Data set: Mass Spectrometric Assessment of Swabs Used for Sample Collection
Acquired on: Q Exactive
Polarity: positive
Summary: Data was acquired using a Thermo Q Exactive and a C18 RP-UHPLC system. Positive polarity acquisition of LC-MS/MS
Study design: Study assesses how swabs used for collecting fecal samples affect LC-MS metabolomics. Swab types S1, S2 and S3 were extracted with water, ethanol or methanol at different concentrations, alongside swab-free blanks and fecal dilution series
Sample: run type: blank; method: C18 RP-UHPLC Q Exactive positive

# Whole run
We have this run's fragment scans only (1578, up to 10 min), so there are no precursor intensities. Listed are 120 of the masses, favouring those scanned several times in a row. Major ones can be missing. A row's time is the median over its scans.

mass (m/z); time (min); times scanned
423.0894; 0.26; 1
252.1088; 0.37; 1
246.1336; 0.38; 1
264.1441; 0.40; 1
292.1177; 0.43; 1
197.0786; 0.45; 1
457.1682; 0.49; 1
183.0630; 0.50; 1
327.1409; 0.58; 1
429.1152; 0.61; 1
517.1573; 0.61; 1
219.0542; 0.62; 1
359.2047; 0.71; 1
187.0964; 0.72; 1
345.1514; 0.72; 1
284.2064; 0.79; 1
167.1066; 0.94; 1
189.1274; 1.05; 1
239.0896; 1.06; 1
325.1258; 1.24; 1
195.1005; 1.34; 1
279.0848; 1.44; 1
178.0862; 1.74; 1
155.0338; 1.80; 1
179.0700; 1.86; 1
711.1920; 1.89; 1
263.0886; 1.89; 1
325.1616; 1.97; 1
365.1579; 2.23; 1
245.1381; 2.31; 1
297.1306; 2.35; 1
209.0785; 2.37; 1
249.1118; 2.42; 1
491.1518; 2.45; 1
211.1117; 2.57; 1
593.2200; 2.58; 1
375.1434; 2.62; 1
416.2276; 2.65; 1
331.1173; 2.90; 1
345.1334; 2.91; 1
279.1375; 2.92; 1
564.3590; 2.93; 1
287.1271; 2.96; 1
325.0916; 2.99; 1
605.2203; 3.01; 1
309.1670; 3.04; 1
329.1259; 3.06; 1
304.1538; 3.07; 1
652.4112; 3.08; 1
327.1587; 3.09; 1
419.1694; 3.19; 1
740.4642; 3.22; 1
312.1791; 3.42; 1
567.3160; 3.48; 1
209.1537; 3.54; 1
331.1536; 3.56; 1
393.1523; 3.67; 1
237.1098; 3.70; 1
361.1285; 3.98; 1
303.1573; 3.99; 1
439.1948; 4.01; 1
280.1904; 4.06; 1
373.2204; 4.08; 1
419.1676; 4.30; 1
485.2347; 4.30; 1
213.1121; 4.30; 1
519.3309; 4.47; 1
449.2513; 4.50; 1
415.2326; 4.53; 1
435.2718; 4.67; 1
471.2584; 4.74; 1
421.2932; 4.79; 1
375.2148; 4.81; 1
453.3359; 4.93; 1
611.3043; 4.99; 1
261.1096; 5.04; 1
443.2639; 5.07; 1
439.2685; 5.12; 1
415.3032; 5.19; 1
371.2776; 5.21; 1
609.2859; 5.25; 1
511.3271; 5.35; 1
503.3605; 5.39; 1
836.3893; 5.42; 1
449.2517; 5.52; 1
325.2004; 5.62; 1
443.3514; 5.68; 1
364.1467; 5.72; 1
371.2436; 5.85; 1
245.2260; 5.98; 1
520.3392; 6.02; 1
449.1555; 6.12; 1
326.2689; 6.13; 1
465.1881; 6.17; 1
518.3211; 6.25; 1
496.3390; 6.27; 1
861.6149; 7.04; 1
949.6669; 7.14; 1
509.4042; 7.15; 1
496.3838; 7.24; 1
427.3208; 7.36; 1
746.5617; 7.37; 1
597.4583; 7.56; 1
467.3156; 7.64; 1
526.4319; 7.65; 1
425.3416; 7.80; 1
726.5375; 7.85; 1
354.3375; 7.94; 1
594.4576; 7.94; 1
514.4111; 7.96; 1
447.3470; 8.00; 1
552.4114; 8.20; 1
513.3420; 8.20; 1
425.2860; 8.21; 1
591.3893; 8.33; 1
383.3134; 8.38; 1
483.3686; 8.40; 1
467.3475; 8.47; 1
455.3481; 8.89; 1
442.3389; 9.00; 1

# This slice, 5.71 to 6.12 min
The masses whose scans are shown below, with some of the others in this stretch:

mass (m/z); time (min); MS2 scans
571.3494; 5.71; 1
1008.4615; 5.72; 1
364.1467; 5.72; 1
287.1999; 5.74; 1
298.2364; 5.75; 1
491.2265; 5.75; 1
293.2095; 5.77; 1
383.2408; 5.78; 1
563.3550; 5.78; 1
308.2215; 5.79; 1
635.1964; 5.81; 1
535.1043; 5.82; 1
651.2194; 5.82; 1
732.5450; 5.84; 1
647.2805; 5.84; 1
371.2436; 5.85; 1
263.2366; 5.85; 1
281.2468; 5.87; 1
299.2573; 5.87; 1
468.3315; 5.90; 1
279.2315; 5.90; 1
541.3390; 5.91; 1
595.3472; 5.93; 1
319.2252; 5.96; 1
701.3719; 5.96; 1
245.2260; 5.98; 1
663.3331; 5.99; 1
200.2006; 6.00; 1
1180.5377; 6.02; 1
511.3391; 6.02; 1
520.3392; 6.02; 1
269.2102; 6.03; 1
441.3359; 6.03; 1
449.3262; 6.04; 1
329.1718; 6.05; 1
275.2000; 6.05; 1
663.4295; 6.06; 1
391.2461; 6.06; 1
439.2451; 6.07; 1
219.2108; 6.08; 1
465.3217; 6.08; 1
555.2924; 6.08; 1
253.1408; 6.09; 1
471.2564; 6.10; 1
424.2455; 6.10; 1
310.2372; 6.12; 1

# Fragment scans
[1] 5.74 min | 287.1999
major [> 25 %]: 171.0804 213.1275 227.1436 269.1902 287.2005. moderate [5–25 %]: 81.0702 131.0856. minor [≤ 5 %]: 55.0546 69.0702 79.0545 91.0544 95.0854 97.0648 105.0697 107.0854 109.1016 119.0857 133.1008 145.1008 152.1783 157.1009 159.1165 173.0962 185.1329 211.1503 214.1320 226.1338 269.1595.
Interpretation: The ion is C19H27O2+.
Peak assignments: 287.2005: C19H27O2+ (precursor); 269.1902: C19H25O+; 227.1436: C16H19O+; 213.1275: C15H17O+; 185.1329: C14H17+; 173.0962: C12H13O+; 171.0804: C12H11O+; 159.1165: C12H15+; 157.1009: C12H13+; 145.1008: C11H13+; 133.1008: C10H13+; 131.0856: C10H11+; 119.0857: C9H11+; 109.1016: C8H13+; 107.0854: C8H11+; 105.0697: C8H9+; 97.0648: C6H9O+; 95.0854: C7H11+; 91.0544: C7H7+; 81.0702: C6H9+; 79.0545: C6H7+; 69.0702: C5H9+; 55.0546: C4H7+

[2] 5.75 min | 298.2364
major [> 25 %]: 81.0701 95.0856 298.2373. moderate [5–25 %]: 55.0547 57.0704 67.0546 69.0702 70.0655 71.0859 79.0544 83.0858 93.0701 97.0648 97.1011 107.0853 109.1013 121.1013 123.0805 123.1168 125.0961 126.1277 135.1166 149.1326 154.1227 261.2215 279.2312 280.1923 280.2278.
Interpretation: Level 3: related to FA 18:2;O, with +N -CH (+0.9952 Da). 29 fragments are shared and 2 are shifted. That gives C17H31NO3 ([M+H]+). The scaffold is a hypothesis.
Peak assignments: 298.2373: C17H32NO3+ (precursor); 280.2278: C17H30NO2+; 154.1227: C9H16NO+; 149.1326: C11H17+; 135.1166: C10H15+; 125.0961: C8H13O+; 123.1168: C9H15+; 121.1013: C9H13+; 109.1013: C8H13+; 107.0853: C8H11+; 97.1011: C7H13+; 97.0648: C6H9O+; 95.0856: C7H11+; 93.0701: C7H9+; 83.0858: C6H11+; 81.0701: C6H9+; 79.0544: C6H7+; 71.0859: C5H11+; 70.0655: C4H8N+; 69.0702: C5H9+; 67.0546: C5H7+; 57.0704: C4H9+; 55.0547: C4H7+

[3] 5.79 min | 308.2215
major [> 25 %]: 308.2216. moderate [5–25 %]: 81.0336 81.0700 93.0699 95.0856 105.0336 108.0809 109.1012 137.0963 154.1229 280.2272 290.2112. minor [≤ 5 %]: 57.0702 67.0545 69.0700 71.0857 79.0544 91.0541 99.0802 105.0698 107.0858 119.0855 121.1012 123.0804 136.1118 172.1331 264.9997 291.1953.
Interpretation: The ion is C18H30NO3+.
Peak assignments: 308.2216: C18H30NO3+ (precursor); 291.1953: C18H27O3+; 290.2112: C18H28NO2+; 280.2272: C17H30NO2+; 172.1331: C9H18NO2+; 154.1229: C9H16NO+; 137.0963: C9H13O+; 136.1118: C9H14N+; 123.0804: C8H11O+; 121.1012: C9H13+; 119.0855: C9H11+; 109.1012: C8H13+; 108.0809: C7H10N+; 107.0858: C8H11+; 105.0698: C8H9+; 105.0336: C7H5O+; 99.0802: C6H11O+; 95.0856: C7H11+; 93.0699: C7H9+; 91.0541: C7H7+; 81.0700: C6H9+; 81.0336: C5H5O+; 79.0544: C6H7+; 71.0857: C5H11+; 69.0700: C5H9+; 67.0545: C5H7+; 57.0702: C4H9+

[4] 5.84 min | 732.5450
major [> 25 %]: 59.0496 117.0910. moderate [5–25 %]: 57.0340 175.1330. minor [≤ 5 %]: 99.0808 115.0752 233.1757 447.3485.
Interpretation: C36H74O13, seen as [M+NH4]+; assigned to PPG (12), CC(O)COC(C)COC(C)COC(C)COC(C)COC(C)COC(C)COC(C)COC(C)COC(C)COC(C)COC(C)CO. Likely class: Organooxygen compounds.
Peak assignments: 175.1330: C9H19O3+; 117.0910: C6H13O2+; 115.0752: C6H11O2+; 59.0496: C3H7O+; 57.0340: C3H5O+
Chance of each structure for C36H74O13 [M+NH4]+: 95% PPG (12), CC(O)COC(C)COC(C)COC(C)COC(C)COC(C)COC(C)COC(C)COC(C)COC(C)COC(C)COC(C)CO; 5% none of these

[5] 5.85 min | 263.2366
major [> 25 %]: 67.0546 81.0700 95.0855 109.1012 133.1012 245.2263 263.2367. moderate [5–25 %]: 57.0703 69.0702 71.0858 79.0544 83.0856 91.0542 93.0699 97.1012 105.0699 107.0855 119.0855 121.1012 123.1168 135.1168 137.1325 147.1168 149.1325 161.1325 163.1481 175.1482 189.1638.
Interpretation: The ion is C18H31O+. Likely class: Fatty Acyls.
Peak assignments: 263.2367: C18H31O+ (precursor); 245.2263: C18H29+; 189.1638: C14H21+; 175.1482: C13H19+; 163.1481: C12H19+; 161.1325: C12H17+; 149.1325: C11H17+; 147.1168: C11H15+; 137.1325: C10H17+; 135.1168: C10H15+; 133.1012: C10H13+; 123.1168: C9H15+; 121.1012: C9H13+; 119.0855: C9H11+; 109.1012: C8H13+; 107.0855: C8H11+; 105.0699: C8H9+; 97.1012: C7H13+; 95.0855: C7H11+; 93.0699: C7H9+; 91.0542: C7H7+; 83.0856: C6H11+; 81.0700: C6H9+; 79.0544: C6H7+; 71.0858: C5H11+; 69.0702: C5H9+; 67.0546: C5H7+; 57.0703: C4H9+

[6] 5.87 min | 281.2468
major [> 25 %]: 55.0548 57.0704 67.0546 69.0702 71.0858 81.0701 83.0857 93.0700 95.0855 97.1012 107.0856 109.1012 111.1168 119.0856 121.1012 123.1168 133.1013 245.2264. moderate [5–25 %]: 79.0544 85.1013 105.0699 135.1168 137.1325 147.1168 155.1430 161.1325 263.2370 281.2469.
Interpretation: The ion is C18H33O2+. Likely class: Fatty Acyls.
Peak assignments: 281.2469: C18H33O2+ (precursor); 263.2370: C18H31O+; 245.2264: C18H29+; 155.1430: C10H19O+; 147.1168: C11H15+; 137.1325: C10H17+; 135.1168: C10H15+; 133.1013: C10H13+; 123.1168: C9H15+; 121.1012: C9H13+; 119.0856: C9H11+; 111.1168: C8H15+; 109.1012: C8H13+; 107.0856: C8H11+; 105.0699: C8H9+; 97.1012: C7H13+; 95.0855: C7H11+; 93.0700: C7H9+; 85.1013: C6H13+; 83.0857: C6H11+; 81.0701: C6H9+; 79.0544: C6H7+; 71.0858: C5H11+; 69.0702: C5H9+; 67.0546: C5H7+; 57.0704: C4H9+; 55.0548: C4H7+

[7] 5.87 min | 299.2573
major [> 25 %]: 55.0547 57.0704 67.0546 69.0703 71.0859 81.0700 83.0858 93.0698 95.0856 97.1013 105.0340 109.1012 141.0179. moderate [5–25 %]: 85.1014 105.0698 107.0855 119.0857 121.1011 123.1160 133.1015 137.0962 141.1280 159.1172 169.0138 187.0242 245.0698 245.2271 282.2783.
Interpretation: The ion is C18H35O3+.
Peak assignments: 245.2271: C18H29+; 159.1172: C12H15+; 141.1280: C9H17O+; 137.0962: C9H13O+; 133.1015: C10H13+; 123.1160: C9H15+; 121.1011: C9H13+; 119.0857: C9H11+; 109.1012: C8H13+; 107.0855: C8H11+; 105.0698: C8H9+; 97.1013: C7H13+; 95.0856: C7H11+; 93.0698: C7H9+; 85.1014: C6H13+; 83.0858: C6H11+; 81.0700: C6H9+; 71.0859: C5H11+; 69.0703: C5H9+; 67.0546: C5H7+; 57.0704: C4H9+; 55.0547: C4H7+

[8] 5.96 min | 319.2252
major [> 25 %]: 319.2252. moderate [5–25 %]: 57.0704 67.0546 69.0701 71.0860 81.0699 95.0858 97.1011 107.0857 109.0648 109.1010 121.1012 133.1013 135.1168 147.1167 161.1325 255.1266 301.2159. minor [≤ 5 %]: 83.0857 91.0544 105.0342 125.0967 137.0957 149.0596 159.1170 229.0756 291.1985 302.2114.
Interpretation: Best formula C20H30O3 as [M+H]+; not identified further.
Peak assignments: 319.2252: C20H31O3+ (precursor); 301.2159: C20H29O2+; 161.1325: C12H17+; 159.1170: C12H15+; 149.0596: C9H9O2+; 147.1167: C11H15+; 137.0957: C9H13O+; 135.1168: C10H15+; 133.1013: C10H13+; 125.0967: C8H13O+; 121.1012: C9H13+; 109.1010: C8H13+; 109.0648: C7H9O+; 107.0857: C8H11+; 105.0342: C7H5O+; 97.1011: C7H13+; 95.0858: C7H11+; 91.0544: C7H7+; 83.0857: C6H11+; 81.0699: C6H9+; 71.0860: C5H11+; 69.0701: C5H9+; 67.0546: C5H7+; 57.0704: C4H9+

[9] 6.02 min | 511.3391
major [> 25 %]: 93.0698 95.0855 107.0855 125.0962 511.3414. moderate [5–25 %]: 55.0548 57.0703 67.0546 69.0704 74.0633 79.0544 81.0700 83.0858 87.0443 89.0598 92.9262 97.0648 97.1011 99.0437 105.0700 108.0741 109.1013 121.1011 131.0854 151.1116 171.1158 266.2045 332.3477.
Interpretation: Tentative composition C30H48NaO5+.
Peak assignments: 511.3414: C30H48NaO5+ (precursor); 151.1116: C10H15O+; 131.0854: C10H11+; 125.0962: C8H13O+; 121.1011: C9H13+; 109.1013: C8H13+; 107.0855: C8H11+; 105.0700: C8H9+; 99.0437: C5H7O2+; 97.1011: C7H13+; 97.0648: C6H9O+; 95.0855: C7H11+; 93.0698: C7H9+; 87.0443: C4H7O2+; 83.0858: C6H11+; 81.0700: C6H9+; 79.0544: C6H7+; 69.0704: C5H9+; 67.0546: C5H7+; 57.0703: C4H9+; 55.0548: C4H7+

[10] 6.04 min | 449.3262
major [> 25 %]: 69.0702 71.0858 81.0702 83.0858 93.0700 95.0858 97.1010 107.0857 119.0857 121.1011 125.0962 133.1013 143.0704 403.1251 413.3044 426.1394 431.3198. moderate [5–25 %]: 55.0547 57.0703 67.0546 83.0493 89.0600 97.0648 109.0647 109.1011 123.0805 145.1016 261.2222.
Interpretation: Tentative composition C27H45O5+.
Peak assignments: 413.3044: C27H41O3+; 261.2222: C18H29O+; 145.1016: C11H13+; 143.0704: C7H11O3+; 133.1013: C10H13+; 125.0962: C8H13O+; 123.0805: C8H11O+; 121.1011: C9H13+; 119.0857: C9H11+; 109.1011: C8H13+; 109.0647: C7H9O+; 107.0857: C8H11+; 97.1010: C7H13+; 97.0648: C6H9O+; 95.0858: C7H11+; 93.0700: C7H9+; 83.0858: C6H11+; 83.0493: C5H7O+; 81.0702: C6H9+; 71.0858: C5H11+; 69.0702: C5H9+; 67.0546: C5H7+; 57.0703: C4H9+; 55.0547: C4H7+

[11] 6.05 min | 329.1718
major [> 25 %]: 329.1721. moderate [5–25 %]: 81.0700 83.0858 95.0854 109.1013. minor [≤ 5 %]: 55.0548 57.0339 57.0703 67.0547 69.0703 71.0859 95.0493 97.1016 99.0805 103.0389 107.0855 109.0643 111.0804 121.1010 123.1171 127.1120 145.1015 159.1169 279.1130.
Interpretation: The ion is C18H26NaO4+. This ion alone may not settle the call.
Peak assignments: 329.1721: C18H26NaO4+ (precursor); 159.1169: C12H15+; 145.1015: C11H13+; 127.1120: C8H15O+; 123.1171: C9H15+; 121.1010: C9H13+; 111.0804: C7H11O+; 109.1013: C8H13+; 109.0643: C7H9O+; 107.0855: C8H11+; 103.0389: C4H7O3+; 99.0805: C6H11O+; 97.1016: C7H13+; 95.0854: C7H11+; 95.0493: C6H7O+; 83.0858: C6H11+; 81.0700: C6H9+; 71.0859: C5H11+; 69.0703: C5H9+; 67.0547: C5H7+; 57.0703: C4H9+; 57.0339: C3H5O+; 55.0548: C4H7+

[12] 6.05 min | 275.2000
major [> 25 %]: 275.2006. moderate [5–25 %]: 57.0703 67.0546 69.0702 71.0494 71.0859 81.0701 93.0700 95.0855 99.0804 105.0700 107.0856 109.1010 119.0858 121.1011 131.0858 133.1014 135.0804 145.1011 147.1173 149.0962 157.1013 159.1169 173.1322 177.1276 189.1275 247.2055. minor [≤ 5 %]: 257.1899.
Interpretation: The ion is C18H27O2+. A better scan would help confirm this.
Peak assignments: 275.2006: C18H27O2+ (precursor); 257.1899: C18H25O+; 247.2055: C17H27O+; 189.1275: C13H17O+; 177.1276: C12H17O+; 173.1322: C13H17+; 159.1169: C12H15+; 157.1013: C12H13+; 149.0962: C10H13O+; 147.1173: C11H15+; 145.1011: C11H13+; 135.0804: C9H11O+; 133.1014: C10H13+; 131.0858: C10H11+; 121.1011: C9H13+; 119.0858: C9H11+; 109.1010: C8H13+; 107.0856: C8H11+; 105.0700: C8H9+; 99.0804: C6H11O+; 95.0855: C7H11+; 93.0700: C7H9+; 81.0701: C6H9+; 71.0859: C5H11+; 71.0494: C4H7O+; 69.0702: C5H9+; 67.0546: C5H7+; 57.0703: C4H9+

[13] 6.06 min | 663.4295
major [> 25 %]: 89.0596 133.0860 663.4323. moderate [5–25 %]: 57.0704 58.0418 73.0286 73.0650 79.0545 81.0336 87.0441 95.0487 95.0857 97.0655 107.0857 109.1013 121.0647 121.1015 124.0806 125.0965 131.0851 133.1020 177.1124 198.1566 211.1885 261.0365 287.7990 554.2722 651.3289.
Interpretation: Small ions: 133.0860 C6H13O3+, 131.0851 C10H11+, 125.0965 C8H13O+, 121.1015 C9H13+, 121.0647 C8H9O+, 109.1013 C8H13+, 107.0857 C8H11+, 95.0857 C7H11+, 89.0596 C4H9O2+, 87.0441 C4H7O2+, 81.0336 C5H5O+, 79.0545 C6H7+, 73.0650 C4H9O+, 73.0286 C3H5O2+, 57.0704 C4H9+.

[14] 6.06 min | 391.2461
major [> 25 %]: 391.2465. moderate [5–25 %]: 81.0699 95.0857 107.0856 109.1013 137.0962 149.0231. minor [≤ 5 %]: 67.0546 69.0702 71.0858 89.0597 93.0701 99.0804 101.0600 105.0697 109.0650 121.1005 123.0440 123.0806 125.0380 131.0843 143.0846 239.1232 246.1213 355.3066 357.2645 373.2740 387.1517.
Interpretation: Formula candidates: C23H35O5+, score 0.22. Small ions: 137.0962 C9H13O+, 123.0806 C8H11O+, 123.0440 C7H7O2+, 109.1013 C8H13+, 109.0650 C7H9O+, 107.0856 C8H11+, 105.0697 C8H9+, 101.0600 C5H9O2+, 99.0804 C6H11O+, 95.0857 C7H11+, 93.0701 C7H9+, 89.0597 C4H9O2+, 81.0699 C6H9+, 71.0858 C5H11+, 69.0702 C5H9+, 67.0546 C5H7+.

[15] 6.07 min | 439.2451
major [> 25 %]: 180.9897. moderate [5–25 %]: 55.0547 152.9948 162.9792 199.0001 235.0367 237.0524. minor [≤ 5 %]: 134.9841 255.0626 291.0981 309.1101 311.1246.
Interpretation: C20H40O8P+; most likely C20H39O8P as [M+H]+. No structure assigned.
Peak assignments: 311.1246: C12H24O7P+; 255.0626: C8H16O7P+; 237.0524: C8H14O6P+; 235.0367: C8H12O6P+; 199.0001: C4H8O7P+; 180.9897: C4H6O6P+; 162.9792: C4H4O5P+; 152.9948: C3H6O5P+; 55.0547: C4H7+
Chance of each structure for C20H39O8P [M+H]+: 12% CCCCOC(=O)C(CC(=O)OCCCCO)P(=O)(OCCCC)OCCCC (in silico); 3% CCCCOC(=O)C(CC(=O)OCC(O)CC)P(=O)(OCCCC)OCCCC (in silico); 85% none of these

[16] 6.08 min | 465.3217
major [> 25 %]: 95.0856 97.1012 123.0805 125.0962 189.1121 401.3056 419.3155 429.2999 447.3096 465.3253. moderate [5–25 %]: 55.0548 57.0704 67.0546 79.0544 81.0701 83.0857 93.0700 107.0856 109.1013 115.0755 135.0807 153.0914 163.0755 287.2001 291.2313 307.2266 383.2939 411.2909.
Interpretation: Formula candidates: C27H45O6+, score 0.71. Assuming C27H45O6+: assigned product ions: 447.3096 C27H43O5+, 429.2999 C27H41O4+, 419.3155 C26H43O4+, 411.2909 C27H39O3+, 401.3056 C26H41O3+, 383.2939 C26H39O2+, 307.2266 C19H31O3+, 291.2313 C19H31O2+, 287.2001 C19H27O2+, 189.1121 C9H17O4+, 163.0755 C10H11O2+, 153.0914 C9H13O2+, 135.0807 C9H11O+, 125.0962 C8H13O+, 123.0805 C8H11O+, 115.0755 C6H11O2+, 109.1013 C8H13+, 107.0856 C8H11+, 97.1012 C7H13+, 95.0856 C7H11+, 93.0700 C7H9+, 83.0857 C6H11+, 81.0701 C6H9+, 79.0544 C6H7+, 67.0546 C5H7+, 57.0704 C4H9+, 55.0548 C4H7+. Mass differences fit 3 H2O to 411.2909, CH2O2 + H2O to 401.3056.

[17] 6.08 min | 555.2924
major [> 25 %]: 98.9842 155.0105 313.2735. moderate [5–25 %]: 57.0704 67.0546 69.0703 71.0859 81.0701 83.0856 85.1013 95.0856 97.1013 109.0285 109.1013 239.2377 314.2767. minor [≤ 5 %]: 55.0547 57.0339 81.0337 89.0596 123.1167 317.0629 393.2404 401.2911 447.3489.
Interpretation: Probably LPI 16:0, C25H49O12P, as [M+H-H2O]+.
Peak assignments: 317.0629: C9H18O10P+; 313.2735: C19H37O3+; 239.2377: C16H31O+; 155.0105: C3H8O5P+; 123.1167: C9H15+; 109.1013: C8H13+; 109.0285: C6H5O2+; 98.9842: H4O4P+; 97.1013: C7H13+; 95.0856: C7H11+; 85.1013: C6H13+; 83.0856: C6H11+; 81.0701: C6H9+; 81.0337: C5H5O+; 71.0859: C5H11+; 69.0703: C5H9+; 67.0546: C5H7+; 57.0704: C4H9+

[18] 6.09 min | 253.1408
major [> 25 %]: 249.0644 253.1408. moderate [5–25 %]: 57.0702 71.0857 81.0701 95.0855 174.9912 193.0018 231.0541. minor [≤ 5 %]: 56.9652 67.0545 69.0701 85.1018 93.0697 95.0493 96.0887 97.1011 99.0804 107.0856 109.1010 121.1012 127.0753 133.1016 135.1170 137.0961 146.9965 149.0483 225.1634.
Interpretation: Tentative composition C12H22NaO4+. A better scan would help confirm this.

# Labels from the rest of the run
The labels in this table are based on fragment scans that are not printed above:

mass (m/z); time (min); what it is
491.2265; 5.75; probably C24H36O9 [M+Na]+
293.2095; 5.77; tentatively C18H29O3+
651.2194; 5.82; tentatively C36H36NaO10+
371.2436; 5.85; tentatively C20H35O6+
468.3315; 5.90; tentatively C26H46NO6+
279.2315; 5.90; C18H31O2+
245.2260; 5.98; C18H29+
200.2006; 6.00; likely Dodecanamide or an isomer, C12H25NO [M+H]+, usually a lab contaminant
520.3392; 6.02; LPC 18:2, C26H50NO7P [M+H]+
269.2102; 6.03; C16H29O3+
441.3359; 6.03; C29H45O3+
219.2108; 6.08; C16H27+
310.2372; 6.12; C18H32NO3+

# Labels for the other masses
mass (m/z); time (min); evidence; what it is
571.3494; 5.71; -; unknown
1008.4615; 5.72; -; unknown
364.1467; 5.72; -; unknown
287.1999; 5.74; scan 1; C19H27O2+
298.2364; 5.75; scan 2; probably C17H31NO3 [M+H]+
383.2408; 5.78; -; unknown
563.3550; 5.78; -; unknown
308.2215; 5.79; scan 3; C18H30NO3+
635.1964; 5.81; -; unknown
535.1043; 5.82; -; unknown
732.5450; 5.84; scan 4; PPG (12), C36H74O13 [M+NH4]+, usually a lab contaminant
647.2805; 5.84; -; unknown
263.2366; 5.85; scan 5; C18H31O+
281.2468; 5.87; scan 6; C18H33O2+
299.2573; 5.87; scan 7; C18H35O3+
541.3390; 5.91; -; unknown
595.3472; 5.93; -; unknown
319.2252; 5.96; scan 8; probably C20H30O3 [M+H]+
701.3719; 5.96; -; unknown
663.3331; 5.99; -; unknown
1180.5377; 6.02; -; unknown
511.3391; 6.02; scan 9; tentatively C30H48NaO5+
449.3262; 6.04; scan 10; tentatively C27H45O5+
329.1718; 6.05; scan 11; probably C18H26NaO4+
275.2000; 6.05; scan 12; probably C18H27O2+
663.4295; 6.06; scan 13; unknown
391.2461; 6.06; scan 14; unknown
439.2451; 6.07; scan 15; probably C20H39O8P [M+H]+
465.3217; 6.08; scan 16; unknown
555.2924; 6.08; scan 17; likely LPI 16:0, C25H49O12P [M+H-H2O]+
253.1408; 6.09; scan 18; tentatively C12H22NaO4+
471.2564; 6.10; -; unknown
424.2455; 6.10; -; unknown